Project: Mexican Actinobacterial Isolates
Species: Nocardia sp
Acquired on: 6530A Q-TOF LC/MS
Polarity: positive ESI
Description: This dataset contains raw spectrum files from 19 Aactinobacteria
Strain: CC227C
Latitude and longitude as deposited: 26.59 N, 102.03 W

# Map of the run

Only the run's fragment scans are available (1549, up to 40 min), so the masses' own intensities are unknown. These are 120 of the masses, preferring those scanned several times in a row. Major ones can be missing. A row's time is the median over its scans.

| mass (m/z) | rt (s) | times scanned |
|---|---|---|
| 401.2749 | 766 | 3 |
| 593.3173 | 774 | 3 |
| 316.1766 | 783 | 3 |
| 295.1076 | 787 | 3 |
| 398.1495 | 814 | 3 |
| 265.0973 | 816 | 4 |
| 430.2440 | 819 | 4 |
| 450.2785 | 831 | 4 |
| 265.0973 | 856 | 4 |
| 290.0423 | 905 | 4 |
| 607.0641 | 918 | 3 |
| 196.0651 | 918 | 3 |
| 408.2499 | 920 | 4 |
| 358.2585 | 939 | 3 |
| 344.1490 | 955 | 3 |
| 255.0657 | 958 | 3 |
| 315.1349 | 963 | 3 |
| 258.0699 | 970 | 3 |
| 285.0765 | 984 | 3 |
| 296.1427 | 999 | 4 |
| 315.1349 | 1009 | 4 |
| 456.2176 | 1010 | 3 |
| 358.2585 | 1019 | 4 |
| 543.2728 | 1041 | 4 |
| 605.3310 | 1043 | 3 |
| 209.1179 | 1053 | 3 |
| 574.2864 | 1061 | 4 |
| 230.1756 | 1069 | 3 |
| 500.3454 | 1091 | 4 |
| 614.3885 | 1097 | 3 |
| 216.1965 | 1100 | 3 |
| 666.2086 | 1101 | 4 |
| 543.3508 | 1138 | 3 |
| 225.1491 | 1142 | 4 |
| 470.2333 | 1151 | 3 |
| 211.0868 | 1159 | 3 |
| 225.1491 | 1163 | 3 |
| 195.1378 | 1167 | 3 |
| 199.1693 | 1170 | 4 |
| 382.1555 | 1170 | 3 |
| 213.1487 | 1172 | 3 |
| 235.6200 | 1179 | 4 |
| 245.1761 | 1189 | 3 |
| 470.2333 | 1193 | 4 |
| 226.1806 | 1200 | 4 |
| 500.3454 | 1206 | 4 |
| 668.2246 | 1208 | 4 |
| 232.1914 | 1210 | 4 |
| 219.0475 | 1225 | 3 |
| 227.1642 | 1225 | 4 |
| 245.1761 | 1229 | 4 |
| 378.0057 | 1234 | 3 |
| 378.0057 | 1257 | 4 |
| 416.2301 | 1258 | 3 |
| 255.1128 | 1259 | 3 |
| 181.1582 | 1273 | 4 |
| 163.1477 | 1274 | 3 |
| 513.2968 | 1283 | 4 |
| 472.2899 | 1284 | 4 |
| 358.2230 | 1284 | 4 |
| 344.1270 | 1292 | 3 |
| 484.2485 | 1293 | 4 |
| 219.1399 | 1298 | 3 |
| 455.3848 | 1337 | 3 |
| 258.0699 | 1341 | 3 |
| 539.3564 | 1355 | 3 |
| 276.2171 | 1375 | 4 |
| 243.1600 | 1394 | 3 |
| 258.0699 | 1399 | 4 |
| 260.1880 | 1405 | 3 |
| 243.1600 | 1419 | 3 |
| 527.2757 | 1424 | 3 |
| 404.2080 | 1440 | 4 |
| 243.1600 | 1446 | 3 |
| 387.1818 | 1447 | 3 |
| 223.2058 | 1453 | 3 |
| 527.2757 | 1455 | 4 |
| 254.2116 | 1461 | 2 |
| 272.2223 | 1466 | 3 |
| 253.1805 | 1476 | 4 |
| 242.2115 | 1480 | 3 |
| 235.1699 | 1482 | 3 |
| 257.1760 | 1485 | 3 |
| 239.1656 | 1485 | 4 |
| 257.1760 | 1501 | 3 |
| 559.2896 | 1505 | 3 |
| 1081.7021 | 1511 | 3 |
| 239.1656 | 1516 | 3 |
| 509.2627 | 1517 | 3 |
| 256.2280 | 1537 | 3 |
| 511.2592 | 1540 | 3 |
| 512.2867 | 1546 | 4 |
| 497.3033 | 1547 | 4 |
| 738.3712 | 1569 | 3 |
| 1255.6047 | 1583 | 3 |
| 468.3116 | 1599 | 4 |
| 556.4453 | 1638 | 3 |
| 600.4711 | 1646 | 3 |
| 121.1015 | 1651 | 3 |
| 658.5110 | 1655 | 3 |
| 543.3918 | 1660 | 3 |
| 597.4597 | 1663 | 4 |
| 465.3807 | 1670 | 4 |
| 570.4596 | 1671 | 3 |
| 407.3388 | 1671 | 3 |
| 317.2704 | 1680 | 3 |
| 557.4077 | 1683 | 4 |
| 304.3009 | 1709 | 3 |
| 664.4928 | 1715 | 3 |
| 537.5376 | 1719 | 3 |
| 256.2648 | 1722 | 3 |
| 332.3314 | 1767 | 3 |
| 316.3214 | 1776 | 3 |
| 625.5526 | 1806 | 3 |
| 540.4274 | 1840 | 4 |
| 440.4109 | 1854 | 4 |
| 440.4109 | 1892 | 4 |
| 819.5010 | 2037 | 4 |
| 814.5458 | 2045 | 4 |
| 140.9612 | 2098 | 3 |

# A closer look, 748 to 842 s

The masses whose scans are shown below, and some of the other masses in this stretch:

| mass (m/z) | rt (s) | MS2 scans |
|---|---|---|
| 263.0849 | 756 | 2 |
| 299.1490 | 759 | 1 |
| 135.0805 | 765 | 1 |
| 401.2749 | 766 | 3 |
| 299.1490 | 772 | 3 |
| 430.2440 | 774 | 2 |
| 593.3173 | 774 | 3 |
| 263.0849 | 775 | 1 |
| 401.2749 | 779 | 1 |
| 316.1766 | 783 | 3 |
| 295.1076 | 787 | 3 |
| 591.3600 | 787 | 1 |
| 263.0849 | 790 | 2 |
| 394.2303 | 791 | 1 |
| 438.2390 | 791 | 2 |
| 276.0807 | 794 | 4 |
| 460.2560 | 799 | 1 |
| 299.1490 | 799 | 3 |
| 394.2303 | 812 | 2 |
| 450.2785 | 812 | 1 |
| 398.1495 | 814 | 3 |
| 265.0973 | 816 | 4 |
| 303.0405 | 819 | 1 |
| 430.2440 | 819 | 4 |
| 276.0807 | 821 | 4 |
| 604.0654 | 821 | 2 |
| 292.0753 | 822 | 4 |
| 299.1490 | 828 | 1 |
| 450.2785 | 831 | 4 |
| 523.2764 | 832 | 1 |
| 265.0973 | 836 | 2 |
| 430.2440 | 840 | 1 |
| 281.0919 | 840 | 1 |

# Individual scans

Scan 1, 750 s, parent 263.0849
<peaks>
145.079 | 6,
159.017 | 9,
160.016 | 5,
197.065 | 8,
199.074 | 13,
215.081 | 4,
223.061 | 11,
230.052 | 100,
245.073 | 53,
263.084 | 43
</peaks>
C13H15N2O2S+; most likely C13H14N2O2S as [M+H]+. No structure assigned. This scan alone may not settle the call.
Peak assignments:
  199.074 C13H11O2+ loss of H4N2S
  245.073 C13H13N2OS+ loss of H2O
  263.084 C13H15N2O2S+ (precursor)
Structure candidates for C13H14N2O2S [M+H]+, most likely first:
  COc1cc(-c2ccccn2)nc(CO)c1SC, p=0.38
  other, p=0.62

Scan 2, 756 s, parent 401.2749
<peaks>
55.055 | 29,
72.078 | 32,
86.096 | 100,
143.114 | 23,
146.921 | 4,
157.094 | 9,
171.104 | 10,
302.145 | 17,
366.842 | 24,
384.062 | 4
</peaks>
C19H37N4O5+; most likely C19H36N4O5 as [M+H]+. No structure assigned. Class: Polypeptides. This scan alone may not settle the call.
Peak assignments:
  55.055 C4H7+
  86.096 C5H12N+

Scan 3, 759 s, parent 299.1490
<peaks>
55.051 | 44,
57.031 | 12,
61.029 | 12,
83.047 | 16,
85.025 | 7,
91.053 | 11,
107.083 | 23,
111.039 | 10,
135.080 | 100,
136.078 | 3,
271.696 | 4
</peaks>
C15H23O6+; most likely C15H22O6 as [M+H]+. No structure assigned. This scan alone may not settle the call.
Peak assignments:
  61.029 C2H5O2+
  83.047 C5H7O+
  91.053 C7H7+
  135.080 C9H11O+

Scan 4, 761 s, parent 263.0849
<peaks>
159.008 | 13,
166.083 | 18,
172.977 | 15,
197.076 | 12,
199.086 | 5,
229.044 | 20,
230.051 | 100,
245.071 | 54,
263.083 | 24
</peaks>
C13H15N2O2S+; most likely C13H14N2O2S as [M+H]+. No structure assigned.
Peak assignments:
  197.076 C9H13N2OS+ loss of C4H2O
  199.086 C12H11N2O+ loss of CH4OS
  229.044 C12H9N2OS+
  263.083 C13H15N2O2S+ (precursor)
Structure candidates for C13H14N2O2S [M+H]+, most likely first:
  COc1cc(-c2ccccn2)nc(CO)c1SC, p=0.46
  other, p=0.54

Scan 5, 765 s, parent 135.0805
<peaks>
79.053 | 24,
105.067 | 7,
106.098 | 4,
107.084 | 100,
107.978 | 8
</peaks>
C9H11O+; most likely C9H10O as [M+H]+. No structure assigned. Class: Benzene and substituted derivatives.
Peak assignments:
  79.053 C6H7+ loss of C3H4O
  107.084 C8H11+ loss of CO
Structure candidates for C9H10O [M+H]+, most likely first:
  3,4-Dimethylbenzaldehyde, Cc1ccc(C=O)cc1C, p=0.15
  2,4-Dimethylbenzaldehyde, Cc1ccc(C=O)c(C)c1, p=0.07
  3,5-Dimethylbenzaldehyde, Cc1cc(C)cc(C=O)c1, p=0.04
  other, p=0.74

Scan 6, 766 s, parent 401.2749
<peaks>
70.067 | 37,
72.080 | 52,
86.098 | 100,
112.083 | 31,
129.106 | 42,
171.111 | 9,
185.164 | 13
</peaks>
C19H37N4O5+; most likely C19H36N4O5 as [M+H]+. No structure assigned. Class: Polypeptides.
Peak assignments:
  70.067 C4H8N+
  72.080 C4H10N+
  86.098 C5H12N+
  171.111 C8H15N2O2+
  185.164 C10H21N2O+

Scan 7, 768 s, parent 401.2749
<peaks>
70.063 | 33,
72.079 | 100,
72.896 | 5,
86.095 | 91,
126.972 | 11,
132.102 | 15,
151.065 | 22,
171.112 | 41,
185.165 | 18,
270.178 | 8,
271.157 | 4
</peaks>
C19H37N4O5+; most likely C19H36N4O5 as [M+H]+. No structure assigned. Class: Polypeptides.
Peak assignments:
  72.079 C4H10N+
  86.095 C5H12N+
  132.102 C6H14NO2+
  171.112 C8H15N2O2+
  185.165 C10H21N2O+
  270.178 C13H24N3O3+

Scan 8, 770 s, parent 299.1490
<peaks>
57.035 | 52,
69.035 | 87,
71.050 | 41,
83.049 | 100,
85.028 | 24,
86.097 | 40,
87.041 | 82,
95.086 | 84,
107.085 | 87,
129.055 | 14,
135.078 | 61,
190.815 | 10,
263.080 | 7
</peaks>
Fragments with one fitting formula: 95.086 C7H11+, 86.097 C5H12N+, 57.035 C3H5O+. Commonly read as 86.097 (leucine or isoleucine immonium), though other structures fit.

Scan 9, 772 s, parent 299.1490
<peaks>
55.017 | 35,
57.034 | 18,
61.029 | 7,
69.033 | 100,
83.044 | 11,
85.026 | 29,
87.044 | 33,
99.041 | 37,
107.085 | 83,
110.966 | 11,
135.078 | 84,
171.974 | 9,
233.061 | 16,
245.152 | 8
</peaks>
Tentative composition C15H23O6+.
Peak assignments:
  55.017 C3H3O+
  57.034 C3H5O+
  61.029 C2H5O2+
  69.033 C4H5O+
  87.044 C4H7O2+
  107.085 C8H11+

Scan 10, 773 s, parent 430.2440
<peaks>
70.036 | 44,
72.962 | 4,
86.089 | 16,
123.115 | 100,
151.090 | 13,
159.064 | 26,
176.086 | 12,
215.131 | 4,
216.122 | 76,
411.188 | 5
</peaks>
[M+H]+ of C21H35NO8, probably COC(=O)CCC(=O)OCCN1C(C)(C)CC(OC(=O)CCC(=O)OC)CC1(C)C. This scan alone may not settle the call.
Peak assignments:
  123.115 C9H15+
  159.064 C7H11O4+ (piece *CCOC(=O)CCC(=O)OC)
  216.122 C10H18NO4+
Structure candidates for C21H35NO8 [M+H]+, most likely first:
  COC(=O)CCC(=O)OCCN1C(C)(C)CC(OC(=O)CCC(=O)OC)CC1(C)C, p=0.73
  other, p=0.27

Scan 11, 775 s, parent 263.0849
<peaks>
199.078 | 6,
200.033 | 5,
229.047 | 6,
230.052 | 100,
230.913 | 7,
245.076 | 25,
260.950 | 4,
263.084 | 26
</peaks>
C13H15N2O2S+; most likely C13H14N2O2S as [M+H]+. No structure assigned.
Peak assignments:
  245.076 C13H13N2OS+ loss of H2O
  263.084 C13H15N2O2S+ (precursor)
Structure candidates for C13H14N2O2S [M+H]+, most likely first:
  COc1cc(-c2ccccn2)nc(CO)c1SC, p=0.46
  other, p=0.54

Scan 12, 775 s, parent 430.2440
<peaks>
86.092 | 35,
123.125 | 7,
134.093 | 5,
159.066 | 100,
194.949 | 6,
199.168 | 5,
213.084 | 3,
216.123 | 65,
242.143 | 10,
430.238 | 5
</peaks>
[M+H]+ of C21H35NO8, probably COC(=O)CCC(=O)OCCN1C(C)(C)CC(OC(=O)CCC(=O)OC)CC1(C)C. This scan alone may not settle the call.
Peak assignments:
  159.066 C7H11O4+ (piece *CCOC(=O)CCC(=O)OC)
  199.168 C12H23O2+
  216.123 C10H18NO4+
  430.238 C21H36NO8+ (precursor)
Structure candidates for C21H35NO8 [M+H]+, most likely first:
  COC(=O)CCC(=O)OCCN1C(C)(C)CC(OC(=O)CCC(=O)OC)CC1(C)C, p=0.73
  other, p=0.27

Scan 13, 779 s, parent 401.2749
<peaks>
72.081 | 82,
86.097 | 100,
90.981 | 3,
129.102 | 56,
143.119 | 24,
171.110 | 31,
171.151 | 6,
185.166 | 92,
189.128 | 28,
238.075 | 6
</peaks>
C19H37N4O5+; most likely C19H36N4O5 as [M+H]+. No structure assigned. Class: Polypeptides.
Peak assignments:
  72.081 C4H10N+
  86.097 C5H12N+
  129.102 C6H13N2O+
  143.119 C7H15N2O+
  171.151 C9H19N2O+
  185.166 C10H21N2O+
  189.128 C13H17O+

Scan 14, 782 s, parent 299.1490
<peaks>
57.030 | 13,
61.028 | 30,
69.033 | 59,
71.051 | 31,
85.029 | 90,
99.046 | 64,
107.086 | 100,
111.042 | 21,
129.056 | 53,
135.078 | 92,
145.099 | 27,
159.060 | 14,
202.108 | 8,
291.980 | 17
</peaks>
C15H23O6+; most likely C15H22O6 as [M+H]+. No structure assigned. This scan alone may not settle the call.
Peak assignments:
  61.028 C2H5O2+
  69.033 C4H5O+
  85.029 C4H5O2+
  107.086 C8H11+
  111.042 C6H7O2+
  129.056 C6H9O3+

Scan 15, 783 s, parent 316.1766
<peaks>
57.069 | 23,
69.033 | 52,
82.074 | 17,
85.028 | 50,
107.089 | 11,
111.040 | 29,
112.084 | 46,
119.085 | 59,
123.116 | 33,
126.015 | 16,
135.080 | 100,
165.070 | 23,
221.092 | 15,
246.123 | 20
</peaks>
Candidate ion formulas, none certain: C15H26NO6+, score 0.58. Assuming C15H26NO6+: peaks explained: 165.070 C13H9+, 135.080 C9H11O+, 123.116 C9H15+, 119.085 C9H11+, 85.028 C4H5O2+, 69.033 C4H5O+, 57.069 C4H9+.

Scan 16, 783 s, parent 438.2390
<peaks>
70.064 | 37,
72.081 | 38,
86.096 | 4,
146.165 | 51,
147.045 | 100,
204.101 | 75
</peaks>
[M+H]+ of C25H31N3O4; a weak lead is Dicoumaroyl Spermidine, O=C(C=Cc1ccc(O)cc1)NCCCCNCCCNC(=O)C=Cc1ccc(O)cc1 or something close to it.
Peak assignments:
  70.064 C4H8N+
  72.081 C4H10N+
  86.096 C5H12N+
  146.165 C7H20N3+
  147.045 C9H7O2+
  204.101 C12H14NO2+
Structure candidates for C25H31N3O4 [M+H]+, most likely first:
  Dicoumaroyl Spermidine, O=C(C=Cc1ccc(O)cc1)NCCCCNCCCNC(=O)C=Cc1ccc(O)cc1, p=0.48
  O=C1CC(c2ccc(O)cc2)NCCCN(C(=O)C=Cc2ccc(O)cc2)CCCCN1, p=0.09
  O=C1CC(c2ccc(O)cc2)NCCCCN(C(=O)C=Cc2ccc(O)cc2)CCCN1 (in silico), p=0.03
  other, p=0.40

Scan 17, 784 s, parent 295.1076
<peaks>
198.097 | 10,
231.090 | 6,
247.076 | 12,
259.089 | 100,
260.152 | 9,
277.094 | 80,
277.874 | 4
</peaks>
C17H15N2O3+; most likely C17H14N2O3 as [M+H]+. No structure assigned.
Peak assignments:
  231.090 C16H11N2+ loss of CH2O2 + H2O
  259.089 C17H11N2O+ loss of 2 H2O
  277.094 C17H13N2O2+ loss of H2O

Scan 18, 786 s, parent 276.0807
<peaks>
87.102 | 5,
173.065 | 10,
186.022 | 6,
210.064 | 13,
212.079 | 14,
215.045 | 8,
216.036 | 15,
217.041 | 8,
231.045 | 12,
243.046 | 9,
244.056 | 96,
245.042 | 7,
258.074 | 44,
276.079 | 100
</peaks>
Tentatively Collismycin A, COc1cc(-c2ccccn2)nc(C=NO)c1SC (C13H13N3O2S, [M+H]+).
Peak assignments:
  210.064 C12H8N3O+
  212.079 C12H10N3O+ loss of CH4OS
  217.041 C11H9N2OS+ loss of C2H5NO
  244.056 C12H10N3OS+ loss of CH4O
  276.079 C13H14N3O2S+ (precursor)
Structure candidates for C13H13N3O2S [M+H]+, most likely first:
  Collismycin A, COc1cc(-c2ccccn2)nc(C=NO)c1SC, p=0.60
  other, p=0.40

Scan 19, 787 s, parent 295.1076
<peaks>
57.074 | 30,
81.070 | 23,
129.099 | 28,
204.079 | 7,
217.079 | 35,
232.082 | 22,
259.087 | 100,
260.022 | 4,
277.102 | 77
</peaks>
Tentative composition C17H15N2O3+. This scan alone may not settle the call. Some main peaks are unassigned, so the spectrum may be mixed.

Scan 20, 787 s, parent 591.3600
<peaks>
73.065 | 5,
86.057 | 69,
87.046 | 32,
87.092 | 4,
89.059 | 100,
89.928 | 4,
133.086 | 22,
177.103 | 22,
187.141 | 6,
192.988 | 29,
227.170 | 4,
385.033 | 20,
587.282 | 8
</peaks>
[M+H]+ of C26H54O14, probably HO-PEG13-OH, OCCOCCOCCOCCOCCOCCOCCOCCOCCOCCOCCOCCOCCO.

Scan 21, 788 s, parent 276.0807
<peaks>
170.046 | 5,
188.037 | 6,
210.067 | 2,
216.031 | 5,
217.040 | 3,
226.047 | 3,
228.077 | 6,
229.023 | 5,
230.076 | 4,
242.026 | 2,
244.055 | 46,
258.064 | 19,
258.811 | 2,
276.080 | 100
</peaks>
Tentatively Collismycin A, COc1cc(-c2ccccn2)nc(C=NO)c1SC (C13H13N3O2S, [M+H]+).
Peak assignments:
  217.040 C11H9N2OS+ loss of C2H5NO
  228.077 C12H10N3O2+ loss of CH4S
  230.076 C12H12N3S+ loss of CH2O2
  244.055 C12H10N3OS+ loss of CH4O
  276.080 C13H14N3O2S+ (precursor)
Structure candidates for C13H13N3O2S [M+H]+, most likely first:
  Collismycin A, COc1cc(-c2ccccn2)nc(C=NO)c1SC, p=0.60
  other, p=0.40

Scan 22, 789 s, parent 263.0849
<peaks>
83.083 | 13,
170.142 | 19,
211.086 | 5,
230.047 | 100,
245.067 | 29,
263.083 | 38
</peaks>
Tentative composition C13H15N2O2S+. This scan alone may not settle the call. Some main peaks are unassigned, so the spectrum may be mixed.

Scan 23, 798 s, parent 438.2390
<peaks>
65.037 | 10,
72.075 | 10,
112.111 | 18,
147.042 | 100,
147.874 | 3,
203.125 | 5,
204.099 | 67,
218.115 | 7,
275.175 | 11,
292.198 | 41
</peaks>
Tentatively Dicoumaroyl Spermidine, O=C(C=Cc1ccc(O)cc1)NCCCCNCCCNC(=O)C=Cc1ccc(O)cc1 (C25H31N3O4, [M+H]+).
Peak assignments:
  65.037 C5H5+
  112.111 C7H14N+
  275.175 C16H23N2O2+
  292.198 C16H26N3O2+
Structure candidates for C25H31N3O4 [M+H]+, most likely first:
  Dicoumaroyl Spermidine, O=C(C=Cc1ccc(O)cc1)NCCCCNCCCNC(=O)C=Cc1ccc(O)cc1, p=0.50
  O=C1CC(c2ccc(O)cc2)NCCCN(C(=O)C=Cc2ccc(O)cc2)CCCCN1, p=0.09
  O=C1CC(c2ccc(O)cc2)NCCCCN(C(=O)C=Cc2ccc(O)cc2)CCCN1 (in silico), p=0.03
  other, p=0.38

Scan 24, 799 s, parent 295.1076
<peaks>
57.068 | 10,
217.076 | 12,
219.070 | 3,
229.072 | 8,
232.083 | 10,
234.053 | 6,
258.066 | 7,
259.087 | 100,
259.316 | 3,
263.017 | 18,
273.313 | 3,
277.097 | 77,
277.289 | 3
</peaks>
C17H15N2O3+; most likely C17H14N2O3 as [M+H]+. No structure assigned.
Peak assignments:
  217.076 C15H9N2+ loss of C2H6O3
  234.053 C15H8NO2+ loss of C2H7NO
  259.087 C17H11N2O+ loss of 2 H2O
  277.097 C17H13N2O2+ loss of H2O

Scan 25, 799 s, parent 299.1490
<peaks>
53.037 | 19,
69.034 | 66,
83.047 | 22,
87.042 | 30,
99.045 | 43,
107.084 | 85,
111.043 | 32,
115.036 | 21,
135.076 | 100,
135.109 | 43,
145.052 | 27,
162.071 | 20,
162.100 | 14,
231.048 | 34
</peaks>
C15H23O6+; most likely C15H22O6 as [M+H]+. No structure assigned. This scan alone may not settle the call.
Peak assignments:
  53.037 C4H5+
  69.034 C4H5O+
  83.047 C5H7O+
  87.042 C4H7O2+
  99.045 C5H7O2+
  107.084 C8H11+
  111.043 C6H7O2+
Structure candidates for C15H22O6 [M+H]+, most likely first:
  Cc1ccc(C2OC(CO)C(O)C(C(O)CO)O2)cc1C, p=0.16
  Cc1ccc(C2OCC(O)C(C(O)C(O)CO)O2)cc1C, p=0.03
  other, p=0.81

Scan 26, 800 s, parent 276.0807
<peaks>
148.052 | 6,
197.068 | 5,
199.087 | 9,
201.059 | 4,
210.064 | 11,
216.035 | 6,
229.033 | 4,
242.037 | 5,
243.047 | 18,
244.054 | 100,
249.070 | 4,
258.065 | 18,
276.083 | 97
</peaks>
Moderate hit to Collismycin A, COc1cc(-c2ccccn2)nc(C=NO)c1SC; C13H13N3O2S as [M+H]+. The formula is firmer than the structure. (Organoheterocyclic compounds > Pyridines and derivatives).
Peak assignments:
  210.064 C12H8N3O+
  242.037 C12H8N3OS+
  244.054 C12H10N3OS+ loss of CH4O

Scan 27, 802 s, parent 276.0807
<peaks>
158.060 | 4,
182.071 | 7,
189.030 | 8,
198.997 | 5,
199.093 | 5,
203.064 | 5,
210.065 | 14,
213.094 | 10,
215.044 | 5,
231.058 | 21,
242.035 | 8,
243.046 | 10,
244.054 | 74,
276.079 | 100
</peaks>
Level 3: C13H13N3O2S | [M+H]+ | Collismycin A or isomer | n1ccccc1-c1cc(OC)c(SC)c(C=NO)n1. Belongs to Pyridines and derivatives.
Peak assignments:
  182.071 C11H8N3+ loss of C2H6O2S
  210.065 C12H8N3O+
  231.058 C12H11N2OS+ loss of CH3NO
  242.035 C12H8N3OS+
  244.054 C12H10N3OS+ loss of CH4O
  276.079 C13H14N3O2S+ (precursor)

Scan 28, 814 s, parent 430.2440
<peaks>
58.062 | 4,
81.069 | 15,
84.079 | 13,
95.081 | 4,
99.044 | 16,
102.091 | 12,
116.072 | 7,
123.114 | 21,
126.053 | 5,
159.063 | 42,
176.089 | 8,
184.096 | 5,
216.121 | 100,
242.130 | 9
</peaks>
[M+H]+ of C21H35NO8, probably COC(=O)CCC(=O)OCCN1C(C)(C)CC(OC(=O)CCC(=O)OC)CC1(C)C.
Peak assignments:
  81.069 C6H9+
  84.079 C5H10N+ tetrahydropyridinium (piperidine type)
  99.044 C5H7O2+
  102.091 C5H12NO+
  116.072 C5H10NO2+
  126.053 C6H8NO2+
  159.063 C7H11O4+ (piece *CCOC(=O)CCC(=O)OC)
  184.096 C9H14NO3+
  216.121 C10H18NO4+
Structure candidates for C21H35NO8 [M+H]+, most likely first:
  COC(=O)CCC(=O)OCCN1C(C)(C)CC(OC(=O)CCC(=O)OC)CC1(C)C, p=0.75
  other, p=0.25

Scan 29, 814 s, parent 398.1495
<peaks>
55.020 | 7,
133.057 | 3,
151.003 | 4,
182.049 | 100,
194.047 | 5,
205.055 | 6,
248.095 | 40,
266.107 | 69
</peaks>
Tentatively 2-Methylthioribosyl-trans-zeatin, CSc1nc(NCC=C(C)CO)c2ncn(C3OC(CO)C(O)C3O)c2n1 (C16H23N5O5S, [M+H]+).
Peak assignments:
  266.107 C11H16N5OS+
Structure candidates for C16H23N5O5S [M+H]+, most likely first:
  2-Methylthioribosyl-trans-zeatin, CSc1nc(NCC=C(C)CO)c2ncn(C3OC(CO)C(O)C3O)c2n1, p=0.69
  other, p=0.31

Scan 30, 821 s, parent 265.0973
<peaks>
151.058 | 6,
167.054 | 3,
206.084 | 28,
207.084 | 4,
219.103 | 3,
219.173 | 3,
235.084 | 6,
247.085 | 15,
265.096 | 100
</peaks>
C16H13N2O2+; most likely C16H12N2O2 as [M+H]+. No structure assigned.
Peak assignments:
  235.084 C15H11N2O+ loss of CH2O
  247.085 C16H11N2O+ loss of H2O
  265.096 C16H13N2O2+ (precursor)
Structure candidates for C16H12N2O2 [M+H]+, most likely first:
  Perlolyrine, OCc1ccc(-c2nccc3c2[nH]c2ccccc23)o1, p=0.40
  [2-(9H-pyrido[3,4-b]indol-1-yl)furan-3-yl]methanol, OCc1ccoc1-c1nccc2c1[nH]c1ccccc12, p=0.27
  OCc1ccc(-c2nccc3[nH]c4ccccc4c23)o1, p=0.08
  [1-(furan-3-yl)-9H-pyrido[3,4-b]indol-7-yl]methanol, OCc1ccc2c(c1)[nH]c1c(-c3ccoc3)nccc12, p=0.03
  other, p=0.22

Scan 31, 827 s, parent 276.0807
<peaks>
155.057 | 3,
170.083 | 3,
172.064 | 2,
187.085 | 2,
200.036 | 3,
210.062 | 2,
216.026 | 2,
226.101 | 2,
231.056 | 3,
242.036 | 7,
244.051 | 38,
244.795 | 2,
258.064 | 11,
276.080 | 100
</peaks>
Level 3: C13H13N3O2S | [M+H]+ | Collismycin A or isomer | COc1cc(-c2ccccn2)nc(C=NO)c1SC. Class: Organoheterocyclic compounds / Pyridines and derivatives.
Peak assignments:
  231.056 C12H11N2OS+ loss of CH3NO
  242.036 C12H8N3OS+
  244.051 C12H10N3OS+ loss of CH4O
  276.080 C13H14N3O2S+ (precursor)

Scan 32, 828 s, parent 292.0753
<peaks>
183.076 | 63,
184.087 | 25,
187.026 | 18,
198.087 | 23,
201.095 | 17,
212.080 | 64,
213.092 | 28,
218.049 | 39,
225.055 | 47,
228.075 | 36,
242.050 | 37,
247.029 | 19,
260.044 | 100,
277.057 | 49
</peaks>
Composition C13H14N3O3S+; not identified further. This scan alone may not settle the call.
Peak assignments:
  183.076 C8H11N2O3+
  184.087 C11H10N3+
  212.080 C12H10N3O+ loss of CH4O2S
  225.055 C11H13O3S+ loss of C2HN3
  228.075 C12H10N3O2+ loss of CH4OS

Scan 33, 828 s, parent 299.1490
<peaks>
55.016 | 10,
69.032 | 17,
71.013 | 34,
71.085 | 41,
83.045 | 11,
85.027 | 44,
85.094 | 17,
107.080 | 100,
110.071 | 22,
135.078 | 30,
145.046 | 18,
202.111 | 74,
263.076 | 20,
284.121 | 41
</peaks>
Fragments with one fitting formula: 107.080 C3H11N2O2+, 71.085 C5H11+, 71.013 C3H3O2+.

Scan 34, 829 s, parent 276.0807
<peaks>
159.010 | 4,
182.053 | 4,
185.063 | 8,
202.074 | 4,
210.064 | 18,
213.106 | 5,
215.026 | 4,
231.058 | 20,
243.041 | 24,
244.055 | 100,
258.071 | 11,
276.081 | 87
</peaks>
C13H13N3O2S, [M+H]+: Collismycin A or an isomer (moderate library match). COc1cc(-c2ccccn2)nc(C=NO)c1SC. Belongs to Organoheterocyclic compounds / Pyridines and derivatives.
Peak assignments:
  210.064 C12H8N3O+
  231.058 C12H11N2OS+ loss of CH3NO
  244.055 C12H10N3OS+ loss of CH4O
  258.071 C13H12N3OS+ loss of H2O
  276.081 C13H14N3O2S+ (precursor)

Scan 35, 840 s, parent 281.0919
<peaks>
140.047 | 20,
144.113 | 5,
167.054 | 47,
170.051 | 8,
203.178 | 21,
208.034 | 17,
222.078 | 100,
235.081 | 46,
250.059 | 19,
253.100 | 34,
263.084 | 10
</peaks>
Candidate ion formulas, none certain: C9H18N2O6P+, score 0.10.

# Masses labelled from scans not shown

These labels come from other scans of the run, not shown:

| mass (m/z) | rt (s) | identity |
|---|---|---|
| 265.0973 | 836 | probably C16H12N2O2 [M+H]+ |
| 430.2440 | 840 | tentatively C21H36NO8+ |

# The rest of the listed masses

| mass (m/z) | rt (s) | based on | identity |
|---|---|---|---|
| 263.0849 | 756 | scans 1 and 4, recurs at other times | probably C13H14N2O2S [M+H]+ (perhaps background, or a peak's tail) |
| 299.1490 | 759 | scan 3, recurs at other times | probably C15H22O6 [M+H]+ (perhaps background, or a peak's tail) |
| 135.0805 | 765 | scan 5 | probably C9H10O [M+H]+ |
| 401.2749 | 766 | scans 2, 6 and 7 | probably C19H36N4O5 [M+H]+ |
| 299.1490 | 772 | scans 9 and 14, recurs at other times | probably C15H22O6 [M+H]+ (perhaps background, or a peak's tail) |
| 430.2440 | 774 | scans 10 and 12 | likely COC(=O)CCC(=O)OCCN1C(C)(C)CC(OC(=O)CCC(=O)OC)CC1(C)C, C21H35NO8 [M+H]+, usually a lab contaminant |
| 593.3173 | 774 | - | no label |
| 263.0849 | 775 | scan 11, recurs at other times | probably C13H14N2O2S [M+H]+ (perhaps background, or a peak's tail) |
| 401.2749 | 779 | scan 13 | probably C19H36N4O5 [M+H]+ |
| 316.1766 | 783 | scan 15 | no label |
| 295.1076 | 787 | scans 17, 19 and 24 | probably C17H14N2O3 [M+H]+ |
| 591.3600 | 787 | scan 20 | likely HO-PEG13-OH, C26H54O14 [M+H]+, usually a lab contaminant |
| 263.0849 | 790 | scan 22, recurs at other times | tentatively C13H15N2O2S+ (the spectrum may be mixed) (perhaps background, or a peak's tail) |
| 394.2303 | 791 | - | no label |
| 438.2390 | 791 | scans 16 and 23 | tentatively Dicoumaroyl Spermidine or an isomer, C25H31N3O4 [M+H]+ |
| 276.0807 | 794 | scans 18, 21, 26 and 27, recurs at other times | tentatively Collismycin A, C13H13N3O2S [M+H]+ (perhaps background, or a peak's tail) |
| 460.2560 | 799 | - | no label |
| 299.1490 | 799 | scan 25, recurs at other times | probably C15H22O6 [M+H]+ (perhaps background, or a peak's tail) |
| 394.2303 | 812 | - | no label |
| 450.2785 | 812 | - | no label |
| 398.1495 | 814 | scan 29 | tentatively 2-Methylthioribosyl-trans-zeatin, C16H23N5O5S [M+H]+ |
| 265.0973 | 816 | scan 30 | probably C16H12N2O2 [M+H]+ |
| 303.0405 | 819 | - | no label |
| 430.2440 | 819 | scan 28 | likely COC(=O)CCC(=O)OCCN1C(C)(C)CC(OC(=O)CCC(=O)OC)CC1(C)C, C21H35NO8 [M+H]+, usually a lab contaminant |
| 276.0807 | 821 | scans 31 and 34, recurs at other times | tentatively Collismycin A or an isomer, C13H13N3O2S [M+H]+ (perhaps background, or a peak's tail) |
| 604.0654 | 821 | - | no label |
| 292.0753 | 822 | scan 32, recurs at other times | probably C13H14N3O3S+ (perhaps background, or a peak's tail) |
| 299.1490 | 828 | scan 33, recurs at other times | no label (perhaps background, or a peak's tail) |
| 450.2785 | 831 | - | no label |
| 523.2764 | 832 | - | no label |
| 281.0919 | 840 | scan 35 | no label |